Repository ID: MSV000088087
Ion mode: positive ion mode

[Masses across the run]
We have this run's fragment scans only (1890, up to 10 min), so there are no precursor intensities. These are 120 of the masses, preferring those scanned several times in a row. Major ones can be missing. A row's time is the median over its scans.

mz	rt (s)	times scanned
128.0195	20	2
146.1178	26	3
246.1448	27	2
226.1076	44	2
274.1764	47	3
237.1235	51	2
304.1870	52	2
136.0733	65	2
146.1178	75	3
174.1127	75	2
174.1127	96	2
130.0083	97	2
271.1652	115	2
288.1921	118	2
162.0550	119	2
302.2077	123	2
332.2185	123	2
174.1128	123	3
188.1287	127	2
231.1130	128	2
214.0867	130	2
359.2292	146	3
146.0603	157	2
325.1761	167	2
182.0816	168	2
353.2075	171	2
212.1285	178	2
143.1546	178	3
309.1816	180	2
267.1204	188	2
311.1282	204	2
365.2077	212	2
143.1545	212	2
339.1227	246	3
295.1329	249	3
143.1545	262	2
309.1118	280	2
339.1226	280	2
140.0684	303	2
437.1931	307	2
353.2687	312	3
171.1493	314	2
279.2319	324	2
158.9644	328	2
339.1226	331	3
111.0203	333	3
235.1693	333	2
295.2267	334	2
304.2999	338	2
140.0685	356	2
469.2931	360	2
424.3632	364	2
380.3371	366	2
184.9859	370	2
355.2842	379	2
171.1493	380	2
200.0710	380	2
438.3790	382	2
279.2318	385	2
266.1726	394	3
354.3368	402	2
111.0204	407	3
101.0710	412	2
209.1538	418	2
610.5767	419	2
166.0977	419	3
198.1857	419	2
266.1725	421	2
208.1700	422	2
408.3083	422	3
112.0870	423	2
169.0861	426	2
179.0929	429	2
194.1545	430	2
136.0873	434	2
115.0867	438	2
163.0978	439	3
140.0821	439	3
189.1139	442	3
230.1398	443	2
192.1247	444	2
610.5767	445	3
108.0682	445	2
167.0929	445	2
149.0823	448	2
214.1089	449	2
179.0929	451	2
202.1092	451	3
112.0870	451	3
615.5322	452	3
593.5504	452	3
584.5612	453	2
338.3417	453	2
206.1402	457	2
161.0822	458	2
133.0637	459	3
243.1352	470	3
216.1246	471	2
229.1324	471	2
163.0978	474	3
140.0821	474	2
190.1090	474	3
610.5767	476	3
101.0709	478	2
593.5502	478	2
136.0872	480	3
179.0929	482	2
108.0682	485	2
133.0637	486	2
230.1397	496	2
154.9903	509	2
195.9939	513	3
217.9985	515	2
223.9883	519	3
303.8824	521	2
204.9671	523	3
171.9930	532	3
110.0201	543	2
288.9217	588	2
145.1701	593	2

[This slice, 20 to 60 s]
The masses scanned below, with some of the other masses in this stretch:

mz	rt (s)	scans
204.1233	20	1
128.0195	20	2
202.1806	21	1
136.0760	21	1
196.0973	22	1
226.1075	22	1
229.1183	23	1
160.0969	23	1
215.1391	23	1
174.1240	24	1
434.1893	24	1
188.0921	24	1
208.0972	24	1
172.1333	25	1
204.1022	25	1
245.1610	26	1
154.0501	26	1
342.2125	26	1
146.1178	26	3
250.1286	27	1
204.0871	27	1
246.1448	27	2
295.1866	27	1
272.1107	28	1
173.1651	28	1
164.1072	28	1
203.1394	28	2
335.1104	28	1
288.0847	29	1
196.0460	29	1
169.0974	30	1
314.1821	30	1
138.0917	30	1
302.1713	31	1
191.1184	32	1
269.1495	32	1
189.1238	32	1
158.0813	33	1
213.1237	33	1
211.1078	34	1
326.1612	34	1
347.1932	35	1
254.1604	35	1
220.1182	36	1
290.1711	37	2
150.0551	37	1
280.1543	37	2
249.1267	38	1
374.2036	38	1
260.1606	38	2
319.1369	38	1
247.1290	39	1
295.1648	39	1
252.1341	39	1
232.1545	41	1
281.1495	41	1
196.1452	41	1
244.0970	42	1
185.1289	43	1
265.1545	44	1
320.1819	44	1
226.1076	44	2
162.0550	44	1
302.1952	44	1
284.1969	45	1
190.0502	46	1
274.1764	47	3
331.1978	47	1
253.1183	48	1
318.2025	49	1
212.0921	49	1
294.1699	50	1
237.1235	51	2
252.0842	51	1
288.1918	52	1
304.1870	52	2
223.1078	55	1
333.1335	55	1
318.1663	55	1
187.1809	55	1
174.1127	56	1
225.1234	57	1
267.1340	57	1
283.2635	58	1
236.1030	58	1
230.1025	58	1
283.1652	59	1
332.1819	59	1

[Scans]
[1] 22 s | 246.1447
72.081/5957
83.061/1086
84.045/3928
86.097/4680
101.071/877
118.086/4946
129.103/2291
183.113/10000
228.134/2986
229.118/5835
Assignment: Ion formula C10H20N3O4+; adduct and structure open. Class: Carboxylic acids and derivatives.
Peak formulas, by exact mass: 72.081: C4H10N+; 83.061: C4H7N2+; 84.045: C4H6NO+; 86.097: C5H12N+; 101.071: C4H9N2O+; 118.086: C5H12NO2+; 129.103: C6H13N2O+; 183.113: C9H15N2O2+ (CH5NO2 lost); 228.134: C10H18N3O3+ (H2O lost); 229.118: C10H17N2O4+ (NH3 lost)

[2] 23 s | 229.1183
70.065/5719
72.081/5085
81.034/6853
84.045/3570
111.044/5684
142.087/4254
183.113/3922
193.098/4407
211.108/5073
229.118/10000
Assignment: Ion formula C10H17N2O4+; adduct and structure open.
Peak formulas, by exact mass: 70.065: C4H8N+; 72.081: C4H10N+; 81.034: C5H5O+; 84.045: C4H6NO+; 111.044: C6H7O2+; 142.087: C7H12NO2+ (C3H5NO2 lost); 183.113: C9H15N2O2+ (CH2O2 lost); 193.098: C10H13N2O2+ (2 H2O lost); 211.108: C10H15N2O3+ (H2O lost); 229.118: C10H17N2O4+ (precursor)

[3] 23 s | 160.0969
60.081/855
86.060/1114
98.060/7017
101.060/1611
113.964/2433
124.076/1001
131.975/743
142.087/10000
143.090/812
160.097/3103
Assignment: Likely formula C7H13NO3 ([M+H]+, ion C7H14NO3+).
Peak formulas, by exact mass: 60.081: C3H10N+; 86.060: C4H8NO+ (C3H6O2 lost); 98.060: C5H8NO+ (C2H6O2 lost); 101.060: C5H9O2+ (C2H5NO lost); 124.076: C7H10NO+ (2 H2O lost); 142.087: C7H12NO2+ (H2O lost); 160.097: C7H14NO3+ (precursor)
Possible structures for C7H13NO3 [M+H]+ (probability): 1-(2,3-dihydroxypropyl)pyrrolidin-2-one, O=C1CCCN1CC(O)CO (in silico) 0.12; none of these 0.88

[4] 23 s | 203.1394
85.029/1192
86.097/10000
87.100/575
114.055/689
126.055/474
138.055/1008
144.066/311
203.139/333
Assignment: Likely formula C9H18N2O3 ([M+H]+, ion C9H19N2O3+). Class: Carboxylic acids and derivatives.
Peak formulas, by exact mass: 85.029: C4H5O2+; 86.097: C5H12N+; 114.055: C5H8NO2+ (C4H11NO lost); 126.055: C6H8NO2+; 203.139: C9H19N2O3+ (precursor)
Possible structures for C9H18N2O3 [M+H]+ (probability): Leu-ala, CC(C)CC(N)C(=O)NC(C)C(=O)O 0.21; H-ile-ala-oh, CCC(C)C(N)C(=O)NC(C)C(=O)O 0.06; none of these 0.73

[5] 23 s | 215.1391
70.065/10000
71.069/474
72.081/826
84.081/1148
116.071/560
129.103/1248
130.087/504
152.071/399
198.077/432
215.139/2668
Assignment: Likely formula C10H18N2O3 ([M+H]+, ion C10H19N2O3+). Class: Carboxylic acids and derivatives.
Peak formulas, by exact mass: 70.065: C4H8N+; 72.081: C4H10N+; 84.081: C5H10N+; 116.071: C5H10NO2+ (C5H9NO lost); 129.103: C6H13N2O+ (C4H6O2 lost); 130.087: C6H12NO2+ (C4H7NO lost); 215.139: C10H19N2O3+ (precursor)
Possible structures for C10H18N2O3 [M+H]+ (probability): H-Pro-Val-OH, CC(C)C(NC(=O)C1CCCN1)C(=O)O 0.16; none of these 0.84

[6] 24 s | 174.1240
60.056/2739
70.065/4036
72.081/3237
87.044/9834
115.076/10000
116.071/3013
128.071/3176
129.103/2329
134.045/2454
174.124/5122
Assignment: Likely formula C7H15N3O2 ([M+H]+, ion C7H16N3O2+).
Peak formulas, by exact mass: 70.065: C4H8N+; 72.081: C4H10N+; 87.044: C4H7O2+ (C3H9N3 lost); 115.076: C6H11O2+ (CH5N3 lost); 116.071: C5H10NO2+ (C2H6N2 lost); 128.071: C6H10NO2+ (CH6N2 lost); 129.103: C6H13N2O+ (CH3NO lost); 174.124: C7H16N3O2+ (precursor)

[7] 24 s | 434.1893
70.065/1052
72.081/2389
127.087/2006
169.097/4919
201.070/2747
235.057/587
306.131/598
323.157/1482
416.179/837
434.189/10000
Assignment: Likely formula C17H31N5O4S2 ([M+H]+, ion C17H32N5O4S2+). Class: Carboxylic acids and derivatives.
Peak formulas, by exact mass: 70.065: C4H8N+; 72.081: C4H10N+; 127.087: C6H11N2O+; 169.097: C8H13N2O2+; 306.131: C12H24N3O2S2+; 323.157: C12H27N4O2S2+; 416.179: C17H30N5O3S2+ (H2O lost); 434.189: C17H32N5O4S2+ (precursor)

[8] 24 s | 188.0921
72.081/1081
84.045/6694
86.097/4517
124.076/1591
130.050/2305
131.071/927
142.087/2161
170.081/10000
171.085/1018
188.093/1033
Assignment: Ion formula C8H14NO4+; adduct and structure open. Class: Carboxylic acids and derivatives.
Peak formulas, by exact mass: 72.081: C4H10N+; 84.045: C4H6NO+; 86.097: C5H12N+; 124.076: C7H10NO+ (CH2O2 + H2O lost); 130.050: C5H8NO3+ (C3H6O lost); 131.071: C6H11O3+ (C2H3NO lost); 142.087: C7H12NO2+ (CH2O2 lost); 170.081: C8H12NO3+ (H2O lost); 188.093: C8H14NO4+ (precursor)

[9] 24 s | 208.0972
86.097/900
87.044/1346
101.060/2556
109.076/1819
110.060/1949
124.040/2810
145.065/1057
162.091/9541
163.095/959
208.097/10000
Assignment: Ion formula C11H14NO3+; adduct and structure open.
Peak formulas, by exact mass: 87.044: C4H7O2+; 101.060: C5H9O2+; 110.060: C6H8NO+ (C5H6O2 lost); 124.040: C6H6NO2+ (C5H8O lost); 145.065: C10H9O+ (CH5NO2 lost); 162.091: C10H12NO+ (CH2O2 lost); 208.097: C11H14NO3+ (precursor)

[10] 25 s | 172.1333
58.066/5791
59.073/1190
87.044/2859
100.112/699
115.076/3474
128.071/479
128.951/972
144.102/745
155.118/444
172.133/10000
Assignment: Ion formula C9H18NO2+; adduct and structure open.
Peak formulas, by exact mass: 58.066: C3H8N+; 87.044: C4H7O2+ (C5H11N lost); 100.112: C6H14N+ (C3H4O2 lost); 115.076: C6H11O2+ (C3H7N lost); 128.071: C6H10NO2+ (C3H8 lost); 144.102: C7H14NO2+ (C2H4 lost); 172.133: C9H18NO2+ (precursor)

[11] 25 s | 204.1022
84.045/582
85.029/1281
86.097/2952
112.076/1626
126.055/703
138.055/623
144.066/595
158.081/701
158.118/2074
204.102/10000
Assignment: Ion formula C12H14NO2+; adduct and structure open. This scan alone may not settle the call.

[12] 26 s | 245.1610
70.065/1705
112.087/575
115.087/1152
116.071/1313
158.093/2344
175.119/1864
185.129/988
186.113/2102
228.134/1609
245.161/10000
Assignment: Level 2: C4:0 N-Acyl Arginine | C10H20N4O3 | [M+H]+ | CCCC(=O)NC(CCCN=C(N)N)C(=O)O.
Peak formulas, by exact mass: 70.065: C4H8N+; 112.087: C5H10N3+; 115.087: C5H11N2O+; 116.071: C5H10NO2+; 158.093: C6H12N3O2+ (C4H9NO lost); 175.119: C6H15N4O2+ (C4H6O lost); 185.129: C9H17N2O2+ (CH4N2O lost); 186.113: C9H16NO3+ (CH5N3 lost); 228.134: C10H18N3O3+ (NH3 lost); 245.161: C10H21N4O3+ (precursor)

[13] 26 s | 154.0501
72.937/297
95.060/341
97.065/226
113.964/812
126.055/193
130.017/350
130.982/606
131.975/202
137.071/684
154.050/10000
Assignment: Likely formula C7H7NO3 ([M+H]+, ion C7H8NO3+).

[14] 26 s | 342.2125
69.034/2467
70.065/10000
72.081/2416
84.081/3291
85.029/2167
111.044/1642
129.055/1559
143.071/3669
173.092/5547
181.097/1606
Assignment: Ion formula probably C14H32NO8+. This scan alone may not settle the call.
Peak formulas, by exact mass: 69.034: C4H5O+; 85.029: C4H5O2+; 111.044: C6H7O2+; 129.055: C6H9O3+; 143.071: C7H11O3+

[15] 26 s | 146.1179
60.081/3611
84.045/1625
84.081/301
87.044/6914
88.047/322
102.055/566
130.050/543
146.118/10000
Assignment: Ion formula C7H16NO2+; adduct and structure open.
Peak formulas, by exact mass: 60.081: C3H10N+ (C4H6O2 lost); 84.045: C4H6NO+; 84.081: C5H10N+ (C2H6O2 lost); 87.044: C4H7O2+ (C3H9N lost); 102.055: C4H8NO2+ (C3H8 lost); 146.118: C7H16NO2+ (precursor)

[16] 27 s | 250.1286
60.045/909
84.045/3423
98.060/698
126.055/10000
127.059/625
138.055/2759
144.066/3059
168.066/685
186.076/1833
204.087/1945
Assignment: Ion formula C10H20NO6+; adduct and structure open. Class: Organooxygen compounds.
Peak formulas, by exact mass: 60.045: C2H6NO+; 84.045: C4H6NO+; 98.060: C5H8NO+; 126.055: C6H8NO2+; 138.055: C7H8NO2+; 144.066: C6H10NO3+; 168.066: C8H10NO3+; 186.076: C8H12NO4+; 204.087: C8H14NO5+ (C2H6O lost)

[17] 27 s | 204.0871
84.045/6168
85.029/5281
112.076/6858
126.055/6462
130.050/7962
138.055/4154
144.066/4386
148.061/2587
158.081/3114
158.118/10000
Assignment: Ion formula C8H14NO5+; adduct and structure open.
Peak formulas, by exact mass: 84.045: C4H6NO+; 85.029: C4H5O2+; 112.076: C6H10NO+ (C2H4O4 lost); 126.055: C6H8NO2+ (C2H6O3 lost); 130.050: C5H8NO3+ (C3H6O2 lost); 138.055: C7H8NO2+; 144.066: C6H10NO3+ (C2H4O2 lost); 148.061: C5H10NO4+ (C3H4O lost); 158.081: C7H12NO3+ (CH2O2 lost)

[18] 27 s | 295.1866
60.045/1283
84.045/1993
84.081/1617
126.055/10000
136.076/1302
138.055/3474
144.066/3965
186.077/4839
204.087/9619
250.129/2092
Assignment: Likely formula C12H23NO6 ([M+NH4]+, ion C12H27N2O6+). Class: Organooxygen compounds.
Peak formulas, by exact mass: 60.045: C2H6NO+; 84.045: C4H6NO+; 84.081: C5H10N+; 126.055: C6H8NO2+; 136.076: C8H10NO+; 138.055: C7H8NO2+; 144.066: C6H10NO3+; 250.129: C10H20NO6+ (C2H7N lost)
Possible structures for C12H23NO6 [M+NH4]+ (probability): CCC(C)OC1OC(CO)C(O)C(O)C1NC(C)=O 0.09; CCCCOC1OC(CO)C(O)C(O)C1NC(C)=O 0.09; tert-Butyl 2-acetamido-2-deoxy-b-glucopyranoside, CC(=O)NC1C(OC(C)(C)C)OC(CO)C(O)C1O 0.09; none of these 0.73

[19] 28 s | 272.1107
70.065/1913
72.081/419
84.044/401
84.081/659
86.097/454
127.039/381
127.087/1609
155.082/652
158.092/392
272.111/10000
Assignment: Ion formula probably C10H19NNaO6+. This ion alone may not settle the call.
Peak formulas, by exact mass: 70.065: C4H8N+; 72.081: C4H10N+; 84.044: C4H6NO+; 84.081: C5H10N+; 86.097: C5H12N+; 127.039: C6H7O3+; 272.111: C10H19NNaO6+ (precursor)

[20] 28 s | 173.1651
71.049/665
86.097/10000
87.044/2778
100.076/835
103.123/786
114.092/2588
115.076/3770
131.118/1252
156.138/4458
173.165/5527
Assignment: Likely formula C9H20N2O ([M+H]+, ion C9H21N2O+). Class: Carboximidic acids and derivatives.
Peak formulas, by exact mass: 71.049: C4H7O+; 86.097: C5H12N+ (C4H9NO lost); 100.076: C5H10NO+ (C4H11N lost); 103.123: C5H15N2+ (C4H6O lost); 114.092: C6H12NO+ (C3H9N lost); 131.118: C6H15N2O+ (C3H6 lost); 156.138: C9H18NO+ (NH3 lost); 173.165: C9H21N2O+ (precursor)

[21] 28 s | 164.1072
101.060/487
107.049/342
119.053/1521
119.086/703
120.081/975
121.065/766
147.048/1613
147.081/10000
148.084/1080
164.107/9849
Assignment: Ion formula C10H14NO+; adduct and structure open.
Peak formulas, by exact mass: 119.086: C9H11+ (CH3NO lost); 120.081: C8H10N+ (C2H4O lost); 121.065: C8H9O+ (C2H5N lost); 147.081: C10H11O+ (NH3 lost); 164.107: C10H14NO+ (precursor)

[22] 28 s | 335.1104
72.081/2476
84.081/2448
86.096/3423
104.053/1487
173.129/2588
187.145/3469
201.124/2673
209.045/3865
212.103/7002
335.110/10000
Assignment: Low-mass fragments fit 173.129 C8H17N2O2+, 86.096 C5H12N+, 84.081 C5H10N+, 72.081 C4H10N+. Often a marker: 86.096 (leucine or isoleucine immonium), 84.081 (lysine or pipecolate immonium); isomers are possible.

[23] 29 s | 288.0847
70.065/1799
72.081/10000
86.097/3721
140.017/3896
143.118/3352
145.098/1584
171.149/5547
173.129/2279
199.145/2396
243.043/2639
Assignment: Low-mass fragments fit 145.098 C6H13N2O2+, 143.118 C7H15N2O+, 86.097 C5H12N+, 72.081 C4H10N+, 70.065 C4H8N+. Often a marker: 86.097 (leucine or isoleucine immonium), 70.065 (proline immonium); isomers are possible.

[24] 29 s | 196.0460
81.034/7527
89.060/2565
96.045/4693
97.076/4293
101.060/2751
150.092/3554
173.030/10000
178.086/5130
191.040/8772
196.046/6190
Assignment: Unknown.

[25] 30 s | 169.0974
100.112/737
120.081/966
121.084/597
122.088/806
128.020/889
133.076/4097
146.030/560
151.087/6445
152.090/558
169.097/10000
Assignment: Likely formula C8H12N2O2 ([M+H]+, ion C8H13N2O2+).
Peak formulas, by exact mass: 133.076: C8H9N2+ (2 H2O lost); 151.087: C8H11N2O+ (H2O lost); 169.097: C8H13N2O2+ (precursor)
Possible structures for C8H12N2O2 [M+H]+ (probability): 2-[5-(2-hydroxyethyl)pyrazin-2-yl]ethanol, OCCc1cnc(CCO)cn1 0.30; 2-[3-(2-hydroxyethyl)pyrazin-2-yl]ethanol, OCCc1nccnc1CCO 0.11; none of these 0.59

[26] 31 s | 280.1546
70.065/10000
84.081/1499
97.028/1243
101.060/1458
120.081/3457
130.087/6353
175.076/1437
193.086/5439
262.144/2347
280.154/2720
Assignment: Ion formula C15H22NO4+; adduct and structure open.
Peak formulas, by exact mass: 70.065: C4H8N+; 84.081: C5H10N+; 97.028: C5H5O2+; 101.060: C5H9O2+; 120.081: C8H10N+; 130.087: C6H12NO2+; 175.076: C11H11O2+; 193.086: C11H13O3+ (C4H9NO lost); 262.144: C15H20NO3+ (H2O lost); 280.154: C15H22NO4+ (precursor)

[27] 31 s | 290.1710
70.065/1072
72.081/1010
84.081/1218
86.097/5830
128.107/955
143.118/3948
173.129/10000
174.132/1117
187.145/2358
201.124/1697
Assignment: Likely formula C12H23N3O5 ([M+H]+, ion C12H24N3O5+).
Peak formulas, by exact mass: 70.065: C4H8N+; 72.081: C4H10N+; 84.081: C5H10N+; 86.097: C5H12N+; 128.107: C7H14NO+; 143.118: C7H15N2O+; 173.129: C8H17N2O2+; 187.145: C9H19N2O2+; 201.124: C9H17N2O3+ (C3H7NO2 lost)
Possible structures for C12H23N3O5 [M+H]+ (probability): Leu-Ser-Ala, CC(C)CC(N)C(=O)NC(CO)C(=O)NC(C)C(=O)O 0.16; Ile-Ser-Ala, CCC(C)C(N)C(=O)NC(CO)C(=O)NC(C)C(=O)O 0.05; none of these 0.79

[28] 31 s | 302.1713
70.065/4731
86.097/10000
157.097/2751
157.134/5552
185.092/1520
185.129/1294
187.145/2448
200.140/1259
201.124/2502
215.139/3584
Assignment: Likely formula C13H23N3O5 ([M+H]+, ion C13H24N3O5+).
Peak formulas, by exact mass: 70.065: C4H8N+; 86.097: C5H12N+; 157.097: C7H13N2O2+; 157.134: C8H17N2O+; 185.092: C8H13N2O3+; 185.129: C9H17N2O2+; 187.145: C9H19N2O2+; 200.140: C9H18N3O2+; 201.124: C9H17N2O3+; 215.139: C10H19N2O3+ (C3H5NO2 lost)
Possible structures for C13H23N3O5 [M+H]+ (probability): Ser-Pro-Val, CC(C)C(NC(=O)C1CCCN1C(=O)C(N)CO)C(=O)O 0.09; Pro-Ser-Val, CC(C)C(NC(=O)C(CO)NC(=O)C1CCCN1)C(=O)O 0.05; none of these 0.86

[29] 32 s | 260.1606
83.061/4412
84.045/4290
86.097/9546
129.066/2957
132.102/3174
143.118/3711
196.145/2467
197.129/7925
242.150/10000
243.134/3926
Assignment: Likely formula C11H21N3O4 ([M+H]+, ion C11H22N3O4+). Class: Carboxylic acids and derivatives.
Peak formulas, by exact mass: 83.061: C4H7N2+; 84.045: C4H6NO+; 86.097: C5H12N+; 129.066: C5H9N2O2+; 132.102: C6H14NO2+; 143.118: C7H15N2O+; 196.145: C10H18N3O+ (CH2O2 + H2O lost); 197.129: C10H17N2O2+ (CH5NO2 lost); 242.150: C11H20N3O3+ (H2O lost); 243.134: C11H19N2O4+ (NH3 lost)
Possible structures for C11H21N3O4 [M+H]+ (probability): Gln-Ile, CCC(C)C(NC(=O)C(N)CCC(N)=O)C(=O)O 0.10; Gln-Leu, CC(C)CC(NC(=O)C(N)CCC(N)=O)C(=O)O 0.06; none of these 0.84

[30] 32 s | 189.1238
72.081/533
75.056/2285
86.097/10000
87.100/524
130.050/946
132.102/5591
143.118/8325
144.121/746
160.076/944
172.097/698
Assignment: Likely formula C8H16N2O3 ([M+H]+, ion C8H17N2O3+). Class: Carboxylic acids and derivatives.
Peak formulas, by exact mass: 72.081: C4H10N+; 75.056: C2H7N2O+; 86.097: C5H12N+; 130.050: C5H8NO3+ (C3H9N lost); 132.102: C6H14NO2+ (C2H3NO lost); 143.118: C7H15N2O+ (CH2O2 lost); 172.097: C8H14NO3+ (NH3 lost)
Possible structures for C8H16N2O3 [M+H]+ (probability): Gly-Ile, CCC(C)C(NC(=O)CN)C(=O)O 0.15; Gly-Leu, CC(C)CC(NC(=O)CN)C(=O)O 0.12; none of these 0.73

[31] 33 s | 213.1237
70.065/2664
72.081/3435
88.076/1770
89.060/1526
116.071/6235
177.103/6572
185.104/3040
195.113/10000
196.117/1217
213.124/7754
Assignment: Likely formula C10H16N2O3 ([M+H]+, ion C10H17N2O3+).
Peak formulas, by exact mass: 70.065: C4H8N+; 72.081: C4H10N+; 88.076: C4H10NO+; 89.060: C4H9O2+; 116.071: C5H10NO2+ (C5H7NO lost); 177.103: C10H13N2O+ (2 H2O lost); 195.113: C10H15N2O2+ (H2O lost); 213.124: C10H17N2O3+ (precursor)
Possible structures for C10H16N2O3 [M+H]+ (probability): OCCc1cnc(CCO)c(CCO)n1 (in silico) 0.16; none of these 0.84

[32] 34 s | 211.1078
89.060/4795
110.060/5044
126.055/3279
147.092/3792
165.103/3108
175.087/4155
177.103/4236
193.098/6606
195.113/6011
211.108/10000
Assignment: Ion formula C10H15N2O3+; adduct and structure open.
Peak formulas, by exact mass: 89.060: C4H9O2+; 110.060: C6H8NO+; 126.055: C6H8NO2+ (C4H7NO lost); 147.092: C9H11N2+ (CH2O2 + H2O lost); 165.103: C9H13N2O+ (CH2O2 lost); 175.087: C10H11N2O+ (2 H2O lost); 193.098: C10H13N2O2+ (H2O lost); 211.108: C10H15N2O3+ (precursor)

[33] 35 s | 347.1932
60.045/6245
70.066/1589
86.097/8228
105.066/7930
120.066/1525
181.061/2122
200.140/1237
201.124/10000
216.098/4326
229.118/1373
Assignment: Likely formula C14H26N4O6 ([M+H]+, ion C14H27N4O6+).
Peak formulas, by exact mass: 60.045: C2H6NO+; 70.066: C4H8N+; 86.097: C5H12N+; 105.066: C3H9N2O2+; 120.066: C4H10NO3+; 181.061: C8H9N2O3+; 200.140: C9H18N3O2+; 201.124: C9H17N2O3+; 216.098: C8H14N3O4+; 229.118: C10H17N2O4+

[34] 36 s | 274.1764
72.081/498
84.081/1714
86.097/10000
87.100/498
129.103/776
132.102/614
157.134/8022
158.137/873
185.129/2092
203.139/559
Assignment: Likely formula C12H23N3O4 ([M+H]+, ion C12H24N3O4+).
Peak formulas, by exact mass: 72.081: C4H10N+; 84.081: C5H10N+; 86.097: C5H12N+; 129.103: C6H13N2O+; 132.102: C6H14NO2+; 157.134: C8H17N2O+; 185.129: C9H17N2O2+ (C3H7NO2 lost); 203.139: C9H19N2O3+ (C3H5NO lost)
Possible structures for C12H23N3O4 [M+H]+ (probability): Ile-Ala-Ala, CCC(C)C(N)C(=O)NC(C)C(=O)NC(C)C(=O)O 0.15; Leu-Ala-Ala, CC(C)CC(N)C(=O)NC(C)C(=O)NC(C)C(=O)O 0.11; none of these 0.74

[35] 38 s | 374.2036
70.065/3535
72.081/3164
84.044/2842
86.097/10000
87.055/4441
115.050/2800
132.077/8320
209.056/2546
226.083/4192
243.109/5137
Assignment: Likely formula C15H27N5O6 ([M+H]+, ion C15H28N5O6+). Class: Polypeptides.
Peak formulas, by exact mass: 70.065: C4H8N+; 72.081: C4H10N+; 84.044: C4H6NO+; 86.097: C5H12N+; 87.055: C3H7N2O+; 115.050: C4H7N2O2+; 132.077: C4H10N3O2+; 226.083: C9H12N3O4+; 243.109: C9H15N4O4+
Possible structures for C15H27N5O6 [M+H]+ (probability): Asn-Gln-Ile, CCC(C)C(NC(=O)C(CCC(N)=O)NC(=O)C(N)CC(N)=O)C(=O)O 0.09; Asn-Gln-Leu, CC(C)CC(NC(=O)C(CCC(N)=O)NC(=O)C(N)CC(N)=O)C(=O)O 0.07; none of these 0.84

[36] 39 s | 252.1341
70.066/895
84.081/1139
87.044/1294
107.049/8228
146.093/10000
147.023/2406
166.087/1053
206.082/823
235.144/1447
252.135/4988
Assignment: Likely formula C12H17N3O3 ([M+H]+, ion C12H18N3O3+).
Peak formulas, by exact mass: 70.066: C4H8N+; 84.081: C5H10N+; 87.044: C4H7O2+; 107.049: C7H7O+; 146.093: C5H12N3O2+; 166.087: C9H12NO2+ (C3H6N2O lost); 206.082: C11H12NO3+ (CH6N2 lost); 252.135: C12H18N3O3+ (precursor)

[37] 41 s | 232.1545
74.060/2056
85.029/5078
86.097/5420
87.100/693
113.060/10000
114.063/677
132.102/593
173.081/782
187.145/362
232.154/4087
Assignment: Lipid: CAR 4:0 (C11H21NO4, [M+H]+).
Peak formulas, by exact mass: 74.060: C3H8NO+; 85.029: C4H5O2+; 86.097: C5H12N+; 113.060: C6H9O2+; 132.102: C6H14NO2+; 173.081: C8H13O4+ (C3H9N lost); 232.154: C11H22NO4+ (precursor)

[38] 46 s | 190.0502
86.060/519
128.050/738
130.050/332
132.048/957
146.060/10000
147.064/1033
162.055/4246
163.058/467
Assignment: Likely formula C10H7NO3 ([M+H]+, ion C10H8NO3+).
Peak formulas, by exact mass: 128.050: C9H6N+ (CH2O3 lost); 146.060: C9H8NO+ (CO2 lost); 162.055: C9H8NO2+ (CO lost)

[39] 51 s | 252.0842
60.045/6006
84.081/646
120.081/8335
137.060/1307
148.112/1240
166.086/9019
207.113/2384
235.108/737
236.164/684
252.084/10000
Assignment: Ion formula C10H15NNaO5+; adduct and structure open. Class: Carboxylic acids and derivatives. This ion alone may not settle the call.
Peak formulas, by exact mass: 60.045: C2H6NO+; 84.081: C5H10N+; 120.081: C8H10N+; 137.060: C8H9O2+; 166.086: C9H12NO2+ (CH3NaO3 lost); 252.084: C10H15NNaO5+ (precursor)

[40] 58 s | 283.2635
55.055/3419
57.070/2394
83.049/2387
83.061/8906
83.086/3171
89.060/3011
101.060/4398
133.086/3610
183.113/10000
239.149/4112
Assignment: Low-mass fragments fit 101.060 C5H9O2+, 89.060 C4H9O2+, 83.086 C6H11+, 83.061 C4H7N2+, 83.049 C5H7O+, 57.070 C4H9+, 55.055 C4H7+. Often a marker: 89.060 (polyethylene glycol unit); isomers are possible.

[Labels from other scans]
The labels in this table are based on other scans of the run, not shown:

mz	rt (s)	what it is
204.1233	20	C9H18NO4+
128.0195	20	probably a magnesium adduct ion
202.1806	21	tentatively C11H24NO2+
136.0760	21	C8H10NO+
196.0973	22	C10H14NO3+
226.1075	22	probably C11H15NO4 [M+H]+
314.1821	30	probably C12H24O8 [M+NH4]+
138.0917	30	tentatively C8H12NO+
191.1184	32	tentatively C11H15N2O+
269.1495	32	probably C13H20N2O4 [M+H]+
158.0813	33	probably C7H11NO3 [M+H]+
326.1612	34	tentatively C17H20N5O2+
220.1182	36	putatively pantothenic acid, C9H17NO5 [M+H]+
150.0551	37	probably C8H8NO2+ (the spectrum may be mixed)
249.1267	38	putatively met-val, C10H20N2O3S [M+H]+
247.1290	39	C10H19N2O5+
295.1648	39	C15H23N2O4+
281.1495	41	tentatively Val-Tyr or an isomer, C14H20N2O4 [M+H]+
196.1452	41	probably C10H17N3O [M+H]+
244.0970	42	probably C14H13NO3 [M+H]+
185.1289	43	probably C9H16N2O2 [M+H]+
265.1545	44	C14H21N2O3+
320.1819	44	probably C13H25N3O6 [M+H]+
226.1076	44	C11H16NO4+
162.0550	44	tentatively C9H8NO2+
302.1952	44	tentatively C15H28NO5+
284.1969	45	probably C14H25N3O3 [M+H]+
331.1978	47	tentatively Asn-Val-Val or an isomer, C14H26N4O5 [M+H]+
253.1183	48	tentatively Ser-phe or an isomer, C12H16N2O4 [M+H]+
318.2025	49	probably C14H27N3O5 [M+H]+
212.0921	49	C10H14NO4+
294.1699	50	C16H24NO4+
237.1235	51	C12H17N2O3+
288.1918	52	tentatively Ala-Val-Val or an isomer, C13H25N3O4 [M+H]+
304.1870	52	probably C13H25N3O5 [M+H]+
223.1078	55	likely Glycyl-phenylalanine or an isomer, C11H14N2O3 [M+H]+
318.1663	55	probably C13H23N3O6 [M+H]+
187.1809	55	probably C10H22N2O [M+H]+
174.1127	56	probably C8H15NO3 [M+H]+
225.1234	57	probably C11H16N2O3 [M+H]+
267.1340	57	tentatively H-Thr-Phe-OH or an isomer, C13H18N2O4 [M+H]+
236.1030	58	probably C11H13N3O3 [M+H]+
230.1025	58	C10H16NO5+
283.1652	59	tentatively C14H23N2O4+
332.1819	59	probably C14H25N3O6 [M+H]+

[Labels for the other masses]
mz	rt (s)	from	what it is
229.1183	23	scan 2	C10H17N2O4+
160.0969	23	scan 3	probably C7H13NO3 [M+H]+
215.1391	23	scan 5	probably C10H18N2O3 [M+H]+
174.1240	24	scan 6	probably C7H15N3O2 [M+H]+
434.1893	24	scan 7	probably C17H31N5O4S2 [M+H]+
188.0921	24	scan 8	C8H14NO4+
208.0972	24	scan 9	C11H14NO3+
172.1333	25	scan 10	C9H18NO2+
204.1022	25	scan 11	probably C12H14NO2+
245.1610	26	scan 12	putatively C4:0 N-Acyl Arginine, C10H20N4O3 [M+H]+
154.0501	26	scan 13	probably C7H7NO3 [M+H]+
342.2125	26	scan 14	tentatively C14H32NO8+
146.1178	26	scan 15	C7H16NO2+
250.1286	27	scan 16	C10H20NO6+
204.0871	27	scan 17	C8H14NO5+
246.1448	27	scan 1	C10H20N3O4+
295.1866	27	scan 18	probably C12H23NO6 [M+NH4]+
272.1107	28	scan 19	tentatively C10H19NNaO6+
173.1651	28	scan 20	probably C9H20N2O [M+H]+
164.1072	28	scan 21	C10H14NO+
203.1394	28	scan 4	probably C9H18N2O3 [M+H]+
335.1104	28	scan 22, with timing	probably [M+K]+ of the molecule that gives 314.1821 (C12H24O8)
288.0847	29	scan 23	unknown
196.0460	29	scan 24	unknown
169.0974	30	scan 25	probably C8H12N2O2 [M+H]+
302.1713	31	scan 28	probably C13H23N3O5 [M+H]+
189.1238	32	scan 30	probably C8H16N2O3 [M+H]+
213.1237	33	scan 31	probably C10H16N2O3 [M+H]+
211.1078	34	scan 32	C10H15N2O3+
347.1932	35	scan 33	probably C14H26N4O6 [M+H]+
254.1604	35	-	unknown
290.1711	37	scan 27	probably C12H23N3O5 [M+H]+
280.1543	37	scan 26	C15H22NO4+
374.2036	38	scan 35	probably C15H27N5O6 [M+H]+
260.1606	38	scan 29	probably C11H21N3O4 [M+H]+
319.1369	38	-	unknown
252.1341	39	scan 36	probably C12H17N3O3 [M+H]+
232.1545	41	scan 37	CAR 4:0, C11H21NO4 [M+H]+
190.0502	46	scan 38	probably C10H7NO3 [M+H]+
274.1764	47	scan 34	probably C12H23N3O4 [M+H]+
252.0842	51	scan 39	probably C10H15NNaO5+
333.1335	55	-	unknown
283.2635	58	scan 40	unknown

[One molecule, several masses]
- At 30 s, 2 masses probably come from one molecule, C12H24O8: 314.1821 [M+NH4]+ and 335.1104 [M+K]+.